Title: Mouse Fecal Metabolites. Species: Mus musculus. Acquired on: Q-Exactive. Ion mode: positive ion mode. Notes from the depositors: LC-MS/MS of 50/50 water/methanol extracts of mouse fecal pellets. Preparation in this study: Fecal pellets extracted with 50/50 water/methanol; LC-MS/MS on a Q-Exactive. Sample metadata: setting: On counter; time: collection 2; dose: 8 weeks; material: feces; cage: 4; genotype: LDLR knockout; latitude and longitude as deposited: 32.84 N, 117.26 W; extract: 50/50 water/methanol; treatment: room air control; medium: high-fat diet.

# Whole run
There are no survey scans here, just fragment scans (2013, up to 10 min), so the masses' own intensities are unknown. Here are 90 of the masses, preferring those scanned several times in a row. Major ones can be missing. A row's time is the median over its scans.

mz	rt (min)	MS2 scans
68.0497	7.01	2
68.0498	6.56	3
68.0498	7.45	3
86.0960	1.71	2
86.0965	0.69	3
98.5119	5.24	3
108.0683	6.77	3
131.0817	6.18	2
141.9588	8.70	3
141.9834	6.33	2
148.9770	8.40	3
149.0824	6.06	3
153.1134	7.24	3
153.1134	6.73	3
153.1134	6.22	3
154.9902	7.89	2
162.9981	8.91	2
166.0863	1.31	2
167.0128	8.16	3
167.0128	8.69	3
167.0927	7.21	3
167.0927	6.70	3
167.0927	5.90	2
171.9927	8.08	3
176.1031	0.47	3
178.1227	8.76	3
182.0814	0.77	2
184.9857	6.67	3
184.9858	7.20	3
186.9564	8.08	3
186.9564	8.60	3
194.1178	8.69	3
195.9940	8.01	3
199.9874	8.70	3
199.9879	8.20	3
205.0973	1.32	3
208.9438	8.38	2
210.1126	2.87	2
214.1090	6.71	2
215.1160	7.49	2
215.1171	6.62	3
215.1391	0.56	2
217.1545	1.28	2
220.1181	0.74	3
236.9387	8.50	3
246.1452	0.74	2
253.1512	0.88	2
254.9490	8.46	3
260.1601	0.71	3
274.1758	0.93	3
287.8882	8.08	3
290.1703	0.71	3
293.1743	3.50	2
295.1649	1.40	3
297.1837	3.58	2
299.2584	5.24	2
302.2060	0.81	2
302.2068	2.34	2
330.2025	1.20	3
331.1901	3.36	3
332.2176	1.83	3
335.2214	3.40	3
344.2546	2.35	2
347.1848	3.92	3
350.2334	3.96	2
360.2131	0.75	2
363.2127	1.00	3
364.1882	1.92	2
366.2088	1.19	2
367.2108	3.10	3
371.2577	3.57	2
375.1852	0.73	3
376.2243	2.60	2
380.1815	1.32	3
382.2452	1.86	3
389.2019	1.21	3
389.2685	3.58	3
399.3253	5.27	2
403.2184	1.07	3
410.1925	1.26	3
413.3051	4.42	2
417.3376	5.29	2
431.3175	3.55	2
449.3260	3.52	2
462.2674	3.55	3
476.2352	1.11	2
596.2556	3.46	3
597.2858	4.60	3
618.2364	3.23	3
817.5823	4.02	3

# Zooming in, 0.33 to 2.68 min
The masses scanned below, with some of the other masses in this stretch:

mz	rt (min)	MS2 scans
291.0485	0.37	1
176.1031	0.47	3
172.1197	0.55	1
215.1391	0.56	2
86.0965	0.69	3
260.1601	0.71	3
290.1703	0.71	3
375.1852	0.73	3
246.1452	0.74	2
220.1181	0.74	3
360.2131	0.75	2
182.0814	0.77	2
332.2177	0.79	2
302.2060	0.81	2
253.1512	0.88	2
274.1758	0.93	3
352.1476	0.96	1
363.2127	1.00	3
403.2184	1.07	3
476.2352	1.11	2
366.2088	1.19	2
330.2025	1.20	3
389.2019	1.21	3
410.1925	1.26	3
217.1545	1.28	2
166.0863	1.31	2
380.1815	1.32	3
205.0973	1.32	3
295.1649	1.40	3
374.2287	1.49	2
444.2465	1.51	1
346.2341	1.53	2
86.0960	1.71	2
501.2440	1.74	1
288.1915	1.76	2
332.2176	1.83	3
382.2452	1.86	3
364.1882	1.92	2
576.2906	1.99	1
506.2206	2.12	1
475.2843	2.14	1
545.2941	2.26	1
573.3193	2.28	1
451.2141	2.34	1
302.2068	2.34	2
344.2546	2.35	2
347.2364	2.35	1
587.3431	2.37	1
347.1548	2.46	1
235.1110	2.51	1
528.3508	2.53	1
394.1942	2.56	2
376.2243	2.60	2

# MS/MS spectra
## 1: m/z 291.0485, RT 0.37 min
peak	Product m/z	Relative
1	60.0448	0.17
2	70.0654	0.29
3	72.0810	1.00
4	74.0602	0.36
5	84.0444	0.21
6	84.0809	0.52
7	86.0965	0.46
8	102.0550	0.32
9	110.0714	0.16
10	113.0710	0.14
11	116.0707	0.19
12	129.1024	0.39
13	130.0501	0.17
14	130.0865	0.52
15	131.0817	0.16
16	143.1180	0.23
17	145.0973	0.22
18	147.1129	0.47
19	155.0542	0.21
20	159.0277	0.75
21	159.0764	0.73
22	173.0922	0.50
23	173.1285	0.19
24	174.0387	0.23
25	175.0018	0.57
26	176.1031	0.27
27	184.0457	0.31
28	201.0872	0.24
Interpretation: Small ions: 159.0764 C6H11N2O3+, 130.0501 C5H8NO3+, 116.0707 C5H10NO2+, 113.0710 C5H9N2O+, 102.0550 C4H8NO2+, 86.0965 C5H12N+, 84.0809 C5H10N+, 84.0444 C4H6NO+, 74.0602 C3H8NO+, 72.0810 C4H10N+, 70.0654 C4H8N+, 60.0448 C2H6NO+. Often a marker: 86.0965 (leucine or isoleucine immonium), 84.0809 (lysine or pipecolate immonium), 84.0444 (glutamate or glutamine fragment); isomers are possible. No confident formula. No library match.

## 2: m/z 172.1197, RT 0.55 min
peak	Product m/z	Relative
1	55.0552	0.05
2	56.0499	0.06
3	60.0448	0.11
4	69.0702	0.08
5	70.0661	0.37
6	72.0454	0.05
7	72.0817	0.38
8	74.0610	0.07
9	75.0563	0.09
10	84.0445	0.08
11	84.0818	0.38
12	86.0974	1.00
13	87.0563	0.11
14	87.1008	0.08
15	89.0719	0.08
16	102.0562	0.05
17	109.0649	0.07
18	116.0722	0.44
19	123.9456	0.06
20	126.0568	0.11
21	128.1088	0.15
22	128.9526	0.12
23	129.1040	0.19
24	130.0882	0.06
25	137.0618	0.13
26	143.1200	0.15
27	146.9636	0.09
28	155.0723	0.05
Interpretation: Small ions: 89.0719 C3H9N2O+, 87.0563 C3H7N2O+, 75.0563 C2H7N2O+. No confident formula. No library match.

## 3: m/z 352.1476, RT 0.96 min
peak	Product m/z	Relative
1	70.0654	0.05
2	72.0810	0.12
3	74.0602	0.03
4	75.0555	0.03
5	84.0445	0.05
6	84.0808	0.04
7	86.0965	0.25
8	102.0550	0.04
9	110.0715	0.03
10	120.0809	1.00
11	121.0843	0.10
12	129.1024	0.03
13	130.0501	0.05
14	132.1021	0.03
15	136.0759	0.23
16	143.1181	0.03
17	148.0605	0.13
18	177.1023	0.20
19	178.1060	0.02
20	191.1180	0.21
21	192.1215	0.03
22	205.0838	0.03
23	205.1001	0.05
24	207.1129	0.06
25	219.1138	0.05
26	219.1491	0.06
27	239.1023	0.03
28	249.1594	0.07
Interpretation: Best ion formula, uncertain: C14H23N3NaO6+. This ion alone may not settle the call.
Fragment ions:
- 219.1491 C13H19N2O+ loss of CH4NNaO5
- 219.1138 C12H15N2O2+
- 207.1129 C11H15N2O2+ loss of C3H8NNaO4
- 191.1180 C11H15N2O+ loss of C3H8NNaO5
- 177.1023 C10H13N2O+ loss of C4H10NNaO5
- 148.0605 C5H10NO4+
- 136.0759 C8H10NO+
- 130.0501 C5H8NO3+
- 120.0809 C8H10N+
- 86.0965 C5H12N+
- 84.0445 C4H6NO+
- 72.0810 C4H10N+
- 70.0654 C4H8N+

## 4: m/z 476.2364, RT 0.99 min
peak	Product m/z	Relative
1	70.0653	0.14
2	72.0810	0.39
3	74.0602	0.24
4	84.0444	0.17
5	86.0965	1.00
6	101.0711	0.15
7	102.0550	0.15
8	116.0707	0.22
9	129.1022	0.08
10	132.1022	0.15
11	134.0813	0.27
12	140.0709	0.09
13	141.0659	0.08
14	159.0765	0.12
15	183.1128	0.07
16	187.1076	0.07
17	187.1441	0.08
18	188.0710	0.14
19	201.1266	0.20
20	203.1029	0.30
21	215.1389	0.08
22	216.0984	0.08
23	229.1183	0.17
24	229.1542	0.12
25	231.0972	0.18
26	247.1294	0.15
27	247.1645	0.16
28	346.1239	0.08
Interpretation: Best ion formula, uncertain: C19H34N5O9+. A better scan would help confirm this.
Fragment ions:
- 346.1239 C13H20N3O8+ loss of C6H14N2O
- 247.1645 C11H23N2O4+
- 247.1294 C10H19N2O5+
- 231.0972 C9H15N2O5+
- 229.1542 C11H21N2O3+
- 229.1183 C10H17N2O4+
- 216.0984 C8H14N3O4+
- 215.1389 C10H19N2O3+
- 203.1029 C8H15N2O4+
- 201.1266 C14H17O+
- 188.0710 C11H10NO2+
- 187.1441 C9H19N2O2+
- 187.1076 C8H15N2O3+
- 183.1128 C9H15N2O2+
- 159.0765 C6H11N2O3+
- 141.0659 C6H9N2O2+
- 140.0709 C7H10NO2+
- 134.0813 C5H12NO3+
- 132.1022 C6H14NO2+
- 129.1022 C6H13N2O+
- 116.0707 C5H10NO2+
- 102.0550 C4H8NO2+
- 101.0711 C4H9N2O+
- 86.0965 C5H12N+
- 84.0444 C4H6NO+
- 74.0602 C3H8NO+
- 72.0810 C4H10N+
- 70.0653 C4H8N+

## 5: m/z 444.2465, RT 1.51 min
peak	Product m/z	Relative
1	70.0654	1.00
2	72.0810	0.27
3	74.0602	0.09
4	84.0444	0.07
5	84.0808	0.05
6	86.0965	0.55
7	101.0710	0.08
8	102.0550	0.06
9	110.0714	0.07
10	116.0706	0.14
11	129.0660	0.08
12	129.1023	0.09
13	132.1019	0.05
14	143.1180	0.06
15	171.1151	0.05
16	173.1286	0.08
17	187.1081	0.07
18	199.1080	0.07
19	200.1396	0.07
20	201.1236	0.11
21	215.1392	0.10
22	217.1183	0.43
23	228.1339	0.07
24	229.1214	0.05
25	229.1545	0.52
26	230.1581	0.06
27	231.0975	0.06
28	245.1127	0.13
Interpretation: Small ions: 116.0706 C5H10NO2+, 102.0550 C4H8NO2+, 101.0710 C4H9N2O+, 86.0965 C5H12N+, 84.0808 C5H10N+, 84.0444 C4H6NO+, 74.0602 C3H8NO+, 72.0810 C4H10N+, 70.0654 C4H8N+. Often a marker: 86.0965 (leucine or isoleucine immonium), 70.0654 (proline immonium); isomers are possible. No confident formula. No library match.

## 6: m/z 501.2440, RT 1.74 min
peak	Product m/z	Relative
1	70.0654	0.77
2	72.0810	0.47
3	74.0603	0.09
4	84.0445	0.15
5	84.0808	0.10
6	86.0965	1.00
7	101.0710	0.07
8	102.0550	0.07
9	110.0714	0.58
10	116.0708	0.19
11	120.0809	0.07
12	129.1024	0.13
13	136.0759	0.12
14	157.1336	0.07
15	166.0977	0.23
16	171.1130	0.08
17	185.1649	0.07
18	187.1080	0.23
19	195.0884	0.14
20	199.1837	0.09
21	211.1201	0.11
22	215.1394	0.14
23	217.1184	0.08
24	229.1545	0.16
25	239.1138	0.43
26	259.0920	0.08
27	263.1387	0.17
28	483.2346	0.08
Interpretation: Likely formula C24H32N6O6 ([M+H]+, ion C24H33N6O6+). Likely class: Polypeptides. A better scan would help confirm this.
Structure candidates for C24H32N6O6 [M+H]+, most likely first:
- CC(O)C(NC(=O)C(N)Cc1cnc[nH]1)C(=O)N1CCCC1C(=O)NC(Cc1ccccc1)C(=O)O (in silico), p=0.19
- other, p=0.81
Fragment ions:
- 483.2346 C24H31N6O5+ loss of H2O
- 263.1387 C14H19N2O3+
- 259.0920 C10H15N2O6+
- 239.1138 C10H15N4O3+
- 229.1545 C11H21N2O3+
- 215.1394 C10H19N2O3+
- 211.1201 C9H15N4O2+
- 195.0884 C8H11N4O2+
- 187.1080 C8H15N2O3+
- 185.1649 C10H21N2O+
- 171.1130 C8H15N2O2+
- 166.0977 C8H12N3O+
- 157.1336 C8H17N2O+
- 136.0759 C8H10NO+
- 129.1024 C6H13N2O+
- 120.0809 C8H10N+
- 116.0708 C5H10NO2+
- 110.0714 C5H8N3+
- 102.0550 C4H8NO2+
- 101.0710 C4H9N2O+
- 86.0965 C5H12N+
- 84.0808 C5H10N+
- 84.0445 C4H6NO+
- 74.0603 C3H8NO+
- 72.0810 C4H10N+
- 70.0654 C4H8N+

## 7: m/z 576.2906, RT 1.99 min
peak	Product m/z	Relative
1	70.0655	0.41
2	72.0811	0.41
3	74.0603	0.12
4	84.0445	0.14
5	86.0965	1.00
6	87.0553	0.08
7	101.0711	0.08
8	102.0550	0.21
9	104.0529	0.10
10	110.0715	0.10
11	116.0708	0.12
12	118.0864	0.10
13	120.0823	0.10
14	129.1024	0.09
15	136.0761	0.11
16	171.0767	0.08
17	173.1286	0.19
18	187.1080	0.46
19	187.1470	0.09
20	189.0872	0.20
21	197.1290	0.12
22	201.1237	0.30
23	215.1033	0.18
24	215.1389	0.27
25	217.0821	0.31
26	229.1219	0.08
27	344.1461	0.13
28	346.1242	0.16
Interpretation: Likely formula C24H41N5O11 ([M+H]+, ion C24H42N5O11+). A better scan would help confirm this.
Fragment ions:
- 346.1242 C13H20N3O8+
- 344.1461 C14H22N3O7+
- 229.1219 C15H17O2+
- 217.0821 C8H13N2O5+
- 215.1389 C10H19N2O3+
- 215.1033 C9H15N2O4+
- 201.1237 C9H17N2O3+
- 197.1290 C10H17N2O2+
- 189.0872 C7H13N2O4+
- 187.1470 C14H19+
- 187.1080 C8H15N2O3+
- 173.1286 C8H17N2O2+
- 171.0767 C7H11N2O3+
- 136.0761 C8H10NO+
- 129.1024 C6H13N2O+
- 118.0864 C5H12NO2+
- 116.0708 C5H10NO2+
- 110.0715 C5H8N3+
- 102.0550 C4H8NO2+
- 101.0711 C4H9N2O+
- 87.0553 C3H7N2O+
- 86.0965 C5H12N+
- 84.0445 C4H6NO+
- 74.0603 C3H8NO+
- 72.0811 C4H10N+
- 70.0655 C4H8N+

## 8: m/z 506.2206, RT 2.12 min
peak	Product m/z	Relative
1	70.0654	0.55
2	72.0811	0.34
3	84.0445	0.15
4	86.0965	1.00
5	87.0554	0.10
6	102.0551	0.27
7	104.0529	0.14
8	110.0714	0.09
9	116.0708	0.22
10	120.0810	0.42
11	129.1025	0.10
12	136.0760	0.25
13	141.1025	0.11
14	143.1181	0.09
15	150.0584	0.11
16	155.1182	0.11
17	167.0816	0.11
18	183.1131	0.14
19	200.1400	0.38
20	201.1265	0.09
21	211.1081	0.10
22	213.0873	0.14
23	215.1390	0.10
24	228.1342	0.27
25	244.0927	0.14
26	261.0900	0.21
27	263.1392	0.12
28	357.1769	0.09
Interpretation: Small ions: 120.0810 C8H10N+, 116.0708 C5H10NO2+, 102.0551 C4H8NO2+, 87.0554 C3H7N2O+, 86.0965 C5H12N+, 84.0445 C4H6NO+, 72.0811 C4H10N+, 70.0654 C4H8N+. Often a marker: 120.0810 (phenylalanine immonium), 86.0965 (leucine or isoleucine immonium), 84.0445 (glutamate or glutamine fragment); isomers are possible. No confident formula. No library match.

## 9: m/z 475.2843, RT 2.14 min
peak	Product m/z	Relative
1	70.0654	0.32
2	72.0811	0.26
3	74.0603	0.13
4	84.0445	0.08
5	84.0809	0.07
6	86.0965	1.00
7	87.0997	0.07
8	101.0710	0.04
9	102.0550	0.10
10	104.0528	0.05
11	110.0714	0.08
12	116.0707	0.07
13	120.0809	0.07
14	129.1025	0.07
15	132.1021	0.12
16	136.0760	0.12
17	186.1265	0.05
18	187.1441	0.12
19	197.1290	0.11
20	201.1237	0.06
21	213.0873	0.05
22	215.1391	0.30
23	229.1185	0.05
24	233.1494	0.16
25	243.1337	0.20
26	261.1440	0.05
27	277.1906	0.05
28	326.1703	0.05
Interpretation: Small ions: 120.0809 C8H10N+, 116.0707 C5H10NO2+, 102.0550 C4H8NO2+, 86.0965 C5H12N+, 84.0809 C5H10N+, 84.0445 C4H6NO+, 74.0603 C3H8NO+, 72.0811 C4H10N+, 70.0654 C4H8N+. Often a marker: 86.0965 (leucine or isoleucine immonium), 70.0654 (proline immonium); isomers are possible. No confident formula. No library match.

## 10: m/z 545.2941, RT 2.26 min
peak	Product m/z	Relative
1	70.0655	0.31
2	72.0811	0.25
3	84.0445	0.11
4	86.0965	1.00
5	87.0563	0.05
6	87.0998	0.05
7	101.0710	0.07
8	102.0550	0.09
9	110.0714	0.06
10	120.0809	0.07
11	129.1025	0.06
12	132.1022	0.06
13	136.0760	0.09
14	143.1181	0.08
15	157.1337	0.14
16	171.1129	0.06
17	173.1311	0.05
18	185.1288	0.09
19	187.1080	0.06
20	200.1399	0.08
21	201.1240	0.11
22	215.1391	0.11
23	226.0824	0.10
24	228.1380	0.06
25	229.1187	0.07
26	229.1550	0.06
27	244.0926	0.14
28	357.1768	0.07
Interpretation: Small ions: 136.0760 C8H10NO+, 132.1022 C6H14NO2+, 120.0809 C8H10N+, 102.0550 C4H8NO2+, 101.0710 C4H9N2O+, 87.0563 C3H7N2O+, 86.0965 C5H12N+, 84.0445 C4H6NO+, 72.0811 C4H10N+, 70.0655 C4H8N+. Often a marker: 86.0965 (leucine or isoleucine immonium), 70.0655 (proline immonium); isomers are possible. No confident formula. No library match.

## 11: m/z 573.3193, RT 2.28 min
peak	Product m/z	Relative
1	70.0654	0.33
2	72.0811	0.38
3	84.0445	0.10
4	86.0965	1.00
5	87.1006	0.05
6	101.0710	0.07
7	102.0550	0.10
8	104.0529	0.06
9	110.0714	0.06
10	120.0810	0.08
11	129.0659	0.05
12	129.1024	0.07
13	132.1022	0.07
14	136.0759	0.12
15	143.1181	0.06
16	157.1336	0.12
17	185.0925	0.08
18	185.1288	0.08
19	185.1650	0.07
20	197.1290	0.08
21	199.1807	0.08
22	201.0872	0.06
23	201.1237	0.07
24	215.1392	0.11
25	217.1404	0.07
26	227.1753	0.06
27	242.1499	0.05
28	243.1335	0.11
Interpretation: Small ions: 120.0810 C8H10N+, 102.0550 C4H8NO2+, 101.0710 C4H9N2O+, 86.0965 C5H12N+, 84.0445 C4H6NO+, 72.0811 C4H10N+, 70.0654 C4H8N+. Often a marker: 86.0965 (leucine or isoleucine immonium), 70.0654 (proline immonium); isomers are possible. No confident formula. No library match.

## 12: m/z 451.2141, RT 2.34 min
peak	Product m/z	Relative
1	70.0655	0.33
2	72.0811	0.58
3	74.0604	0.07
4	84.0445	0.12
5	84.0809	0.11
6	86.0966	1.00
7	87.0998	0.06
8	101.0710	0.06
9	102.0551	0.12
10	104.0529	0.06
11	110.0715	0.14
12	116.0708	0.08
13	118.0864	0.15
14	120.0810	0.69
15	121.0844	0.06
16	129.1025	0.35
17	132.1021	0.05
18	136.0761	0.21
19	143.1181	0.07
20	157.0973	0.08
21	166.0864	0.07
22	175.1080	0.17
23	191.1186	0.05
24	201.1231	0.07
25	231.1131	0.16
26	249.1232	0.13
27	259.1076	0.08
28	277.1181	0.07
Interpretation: Small ions: 136.0761 C8H10NO+, 120.0810 C8H10N+, 118.0864 C5H12NO2+, 116.0708 C5H10NO2+, 102.0551 C4H8NO2+, 101.0710 C4H9N2O+, 86.0966 C5H12N+, 84.0809 C5H10N+, 84.0445 C4H6NO+, 74.0604 C3H8NO+, 72.0811 C4H10N+, 70.0655 C4H8N+. Often a marker: 136.0761 (tyrosine immonium), 120.0810 (phenylalanine immonium), 86.0966 (leucine or isoleucine immonium); isomers are possible. No confident formula. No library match.

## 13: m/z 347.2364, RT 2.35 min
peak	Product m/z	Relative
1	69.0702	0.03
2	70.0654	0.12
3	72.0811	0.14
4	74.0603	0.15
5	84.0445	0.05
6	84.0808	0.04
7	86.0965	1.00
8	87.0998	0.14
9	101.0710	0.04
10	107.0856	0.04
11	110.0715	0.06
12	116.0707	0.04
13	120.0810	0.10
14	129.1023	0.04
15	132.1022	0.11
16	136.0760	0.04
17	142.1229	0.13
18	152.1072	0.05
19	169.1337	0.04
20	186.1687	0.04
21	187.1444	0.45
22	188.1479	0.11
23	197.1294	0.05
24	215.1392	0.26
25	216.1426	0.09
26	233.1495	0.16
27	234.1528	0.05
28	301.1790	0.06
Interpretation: Best ion formula, uncertain: C16H32N3O5+. What was isolated is the M+1 isotope of that ion.

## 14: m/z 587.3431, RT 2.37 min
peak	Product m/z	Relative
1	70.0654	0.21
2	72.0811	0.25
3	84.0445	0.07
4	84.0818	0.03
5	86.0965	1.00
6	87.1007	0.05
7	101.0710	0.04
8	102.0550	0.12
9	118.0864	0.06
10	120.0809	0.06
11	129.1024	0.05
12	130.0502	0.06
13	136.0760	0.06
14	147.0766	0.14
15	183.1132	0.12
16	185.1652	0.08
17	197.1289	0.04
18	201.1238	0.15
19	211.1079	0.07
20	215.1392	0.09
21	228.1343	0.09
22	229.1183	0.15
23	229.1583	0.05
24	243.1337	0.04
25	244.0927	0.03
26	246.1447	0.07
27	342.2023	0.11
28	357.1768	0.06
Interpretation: Best ion formula, uncertain: C26H47N6O9+.
Fragment ions:
- 357.1768 C15H25N4O6+
- 342.2023 C16H28N3O5+
- 246.1447 C10H20N3O4+
- 243.1337 C11H19N2O4+
- 229.1583 C16H21O+
- 228.1343 C10H18N3O3+
- 215.1392 C10H19N2O3+
- 211.1079 C10H15N2O3+
- 201.1238 C9H17N2O3+
- 197.1289 C10H17N2O2+
- 185.1652 C10H21N2O+
- 183.1132 C9H15N2O2+
- 147.0766 C5H11N2O3+
- 136.0760 C8H10NO+
- 130.0502 C5H8NO3+
- 129.1024 C6H13N2O+
- 120.0809 C8H10N+
- 118.0864 C5H12NO2+
- 102.0550 C4H8NO2+
- 86.0965 C5H12N+
- 84.0445 C4H6NO+
- 72.0811 C4H10N+
- 70.0654 C4H8N+

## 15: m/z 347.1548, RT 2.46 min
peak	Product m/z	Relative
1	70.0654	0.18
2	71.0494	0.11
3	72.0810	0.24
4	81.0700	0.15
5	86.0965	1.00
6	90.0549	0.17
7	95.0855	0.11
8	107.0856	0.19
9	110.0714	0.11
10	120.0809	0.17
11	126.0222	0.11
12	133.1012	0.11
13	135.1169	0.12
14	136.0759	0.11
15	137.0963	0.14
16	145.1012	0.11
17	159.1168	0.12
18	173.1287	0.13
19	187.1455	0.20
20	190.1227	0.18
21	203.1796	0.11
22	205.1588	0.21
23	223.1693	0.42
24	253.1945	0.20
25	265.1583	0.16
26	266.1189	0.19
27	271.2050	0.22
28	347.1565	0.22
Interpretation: Small ions: 145.1012 C11H13+, 135.1169 C10H15+, 133.1012 C10H13+, 120.0809 C8H10N+, 107.0856 C8H11+, 95.0855 C7H11+, 90.0549 C3H8NO2+, 86.0965 C5H12N+, 81.0700 C6H9+, 72.0810 C4H10N+, 70.0654 C4H8N+. Often a marker: 120.0809 (phenylalanine immonium), 86.0965 (leucine or isoleucine immonium), 70.0654 (proline immonium); isomers are possible. No confident formula. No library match.

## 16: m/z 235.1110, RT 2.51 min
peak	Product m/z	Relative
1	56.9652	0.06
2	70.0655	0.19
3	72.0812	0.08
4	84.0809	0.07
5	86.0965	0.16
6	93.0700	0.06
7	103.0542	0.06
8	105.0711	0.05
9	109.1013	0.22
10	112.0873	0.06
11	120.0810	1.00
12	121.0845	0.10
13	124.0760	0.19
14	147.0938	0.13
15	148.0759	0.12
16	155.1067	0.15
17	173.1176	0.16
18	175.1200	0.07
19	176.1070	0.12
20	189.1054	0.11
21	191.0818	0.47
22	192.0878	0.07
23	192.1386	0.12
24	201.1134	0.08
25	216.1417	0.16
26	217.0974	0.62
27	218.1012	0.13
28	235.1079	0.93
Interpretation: Mass differences fit CH2O2 to 189.1054. Small ions: 109.1013 C8H13+, 103.0542 C8H7+, 93.0700 C7H9+, 86.0965 C5H12N+, 84.0809 C5H10N+, 72.0812 C4H10N+, 70.0655 C4H8N+. Often a marker: 86.0965 (leucine or isoleucine immonium), 70.0655 (proline immonium); isomers are possible. No confident formula. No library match.

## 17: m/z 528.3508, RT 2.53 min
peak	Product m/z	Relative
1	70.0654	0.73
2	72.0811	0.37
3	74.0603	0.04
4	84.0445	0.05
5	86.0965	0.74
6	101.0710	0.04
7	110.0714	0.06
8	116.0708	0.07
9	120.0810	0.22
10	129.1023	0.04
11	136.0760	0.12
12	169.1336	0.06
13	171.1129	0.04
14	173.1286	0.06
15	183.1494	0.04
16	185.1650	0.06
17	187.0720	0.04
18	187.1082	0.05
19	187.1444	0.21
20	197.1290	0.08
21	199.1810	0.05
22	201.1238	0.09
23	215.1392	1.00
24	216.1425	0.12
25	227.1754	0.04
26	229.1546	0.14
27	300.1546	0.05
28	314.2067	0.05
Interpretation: Small ions: 136.0760 C8H10NO+, 120.0810 C8H10N+, 116.0708 C5H10NO2+, 86.0965 C5H12N+, 72.0811 C4H10N+, 70.0654 C4H8N+. Often a marker: 120.0810 (phenylalanine immonium), 86.0965 (leucine or isoleucine immonium), 70.0654 (proline immonium); isomers are possible. No confident formula. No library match.

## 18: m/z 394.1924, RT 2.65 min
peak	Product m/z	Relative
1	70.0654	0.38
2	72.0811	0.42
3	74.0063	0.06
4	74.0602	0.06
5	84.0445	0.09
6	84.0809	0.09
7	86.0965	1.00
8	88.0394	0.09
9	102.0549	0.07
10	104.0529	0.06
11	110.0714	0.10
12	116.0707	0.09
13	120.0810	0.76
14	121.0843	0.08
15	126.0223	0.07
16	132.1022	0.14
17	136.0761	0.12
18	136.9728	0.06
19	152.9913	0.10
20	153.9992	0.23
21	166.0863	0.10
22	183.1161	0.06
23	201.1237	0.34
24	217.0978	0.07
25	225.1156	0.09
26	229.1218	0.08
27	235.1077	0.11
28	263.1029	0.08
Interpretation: Small ions: 136.0761 C8H10NO+, 120.0810 C8H10N+, 116.0707 C5H10NO2+, 102.0549 C4H8NO2+, 88.0394 C3H6NO2+, 86.0965 C5H12N+, 84.0809 C5H10N+, 84.0445 C4H6NO+, 74.0602 C3H8NO+, 72.0811 C4H10N+, 70.0654 C4H8N+. Often a marker: 120.0810 (phenylalanine immonium), 86.0965 (leucine or isoleucine immonium), 70.0654 (proline immonium); isomers are possible. No confident formula. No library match.

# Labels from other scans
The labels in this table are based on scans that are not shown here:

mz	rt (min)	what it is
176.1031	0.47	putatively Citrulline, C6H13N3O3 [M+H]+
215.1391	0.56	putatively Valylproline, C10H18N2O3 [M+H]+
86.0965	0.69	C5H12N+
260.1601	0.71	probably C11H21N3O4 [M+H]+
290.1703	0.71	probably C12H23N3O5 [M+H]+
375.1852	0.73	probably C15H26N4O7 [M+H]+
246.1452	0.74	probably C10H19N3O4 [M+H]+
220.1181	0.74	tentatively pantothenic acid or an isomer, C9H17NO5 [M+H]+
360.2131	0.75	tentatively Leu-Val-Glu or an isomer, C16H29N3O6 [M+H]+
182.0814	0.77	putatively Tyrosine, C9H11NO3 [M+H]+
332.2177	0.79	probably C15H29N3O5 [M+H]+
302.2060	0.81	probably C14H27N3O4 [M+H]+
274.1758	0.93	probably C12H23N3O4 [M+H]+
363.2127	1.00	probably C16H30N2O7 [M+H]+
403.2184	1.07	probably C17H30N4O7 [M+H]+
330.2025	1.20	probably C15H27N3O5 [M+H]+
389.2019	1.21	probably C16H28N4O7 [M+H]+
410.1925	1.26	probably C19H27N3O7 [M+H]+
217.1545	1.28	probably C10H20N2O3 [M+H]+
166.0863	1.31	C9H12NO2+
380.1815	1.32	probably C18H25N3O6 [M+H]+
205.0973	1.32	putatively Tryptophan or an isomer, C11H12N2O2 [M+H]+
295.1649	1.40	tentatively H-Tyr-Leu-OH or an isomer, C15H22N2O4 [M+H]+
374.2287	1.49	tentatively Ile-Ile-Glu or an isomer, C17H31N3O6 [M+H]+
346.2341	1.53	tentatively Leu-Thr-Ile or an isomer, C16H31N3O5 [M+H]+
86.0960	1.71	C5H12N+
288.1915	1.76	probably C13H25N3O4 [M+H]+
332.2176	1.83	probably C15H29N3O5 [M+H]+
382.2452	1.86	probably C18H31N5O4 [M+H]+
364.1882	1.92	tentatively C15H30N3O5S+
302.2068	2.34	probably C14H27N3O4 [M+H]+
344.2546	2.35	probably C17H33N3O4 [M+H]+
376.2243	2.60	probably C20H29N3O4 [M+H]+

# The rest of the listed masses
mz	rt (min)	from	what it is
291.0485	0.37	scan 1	unlabelled
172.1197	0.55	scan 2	unlabelled
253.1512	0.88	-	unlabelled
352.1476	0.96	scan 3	tentatively C14H23N3NaO6+
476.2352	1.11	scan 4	tentatively C19H34N5O9+
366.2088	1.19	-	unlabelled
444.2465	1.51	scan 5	unlabelled
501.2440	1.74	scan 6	probably C24H32N6O6 [M+H]+
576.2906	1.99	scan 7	probably C24H41N5O11 [M+H]+
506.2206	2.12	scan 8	unlabelled
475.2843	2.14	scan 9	unlabelled
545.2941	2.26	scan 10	unlabelled
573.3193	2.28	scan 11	unlabelled
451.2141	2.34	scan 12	unlabelled
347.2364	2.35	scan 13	perhaps an isotope peak of C16H32N3O5+
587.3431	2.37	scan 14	tentatively C26H47N6O9+
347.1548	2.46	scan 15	unlabelled
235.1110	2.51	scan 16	unlabelled
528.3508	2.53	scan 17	unlabelled
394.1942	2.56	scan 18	unlabelled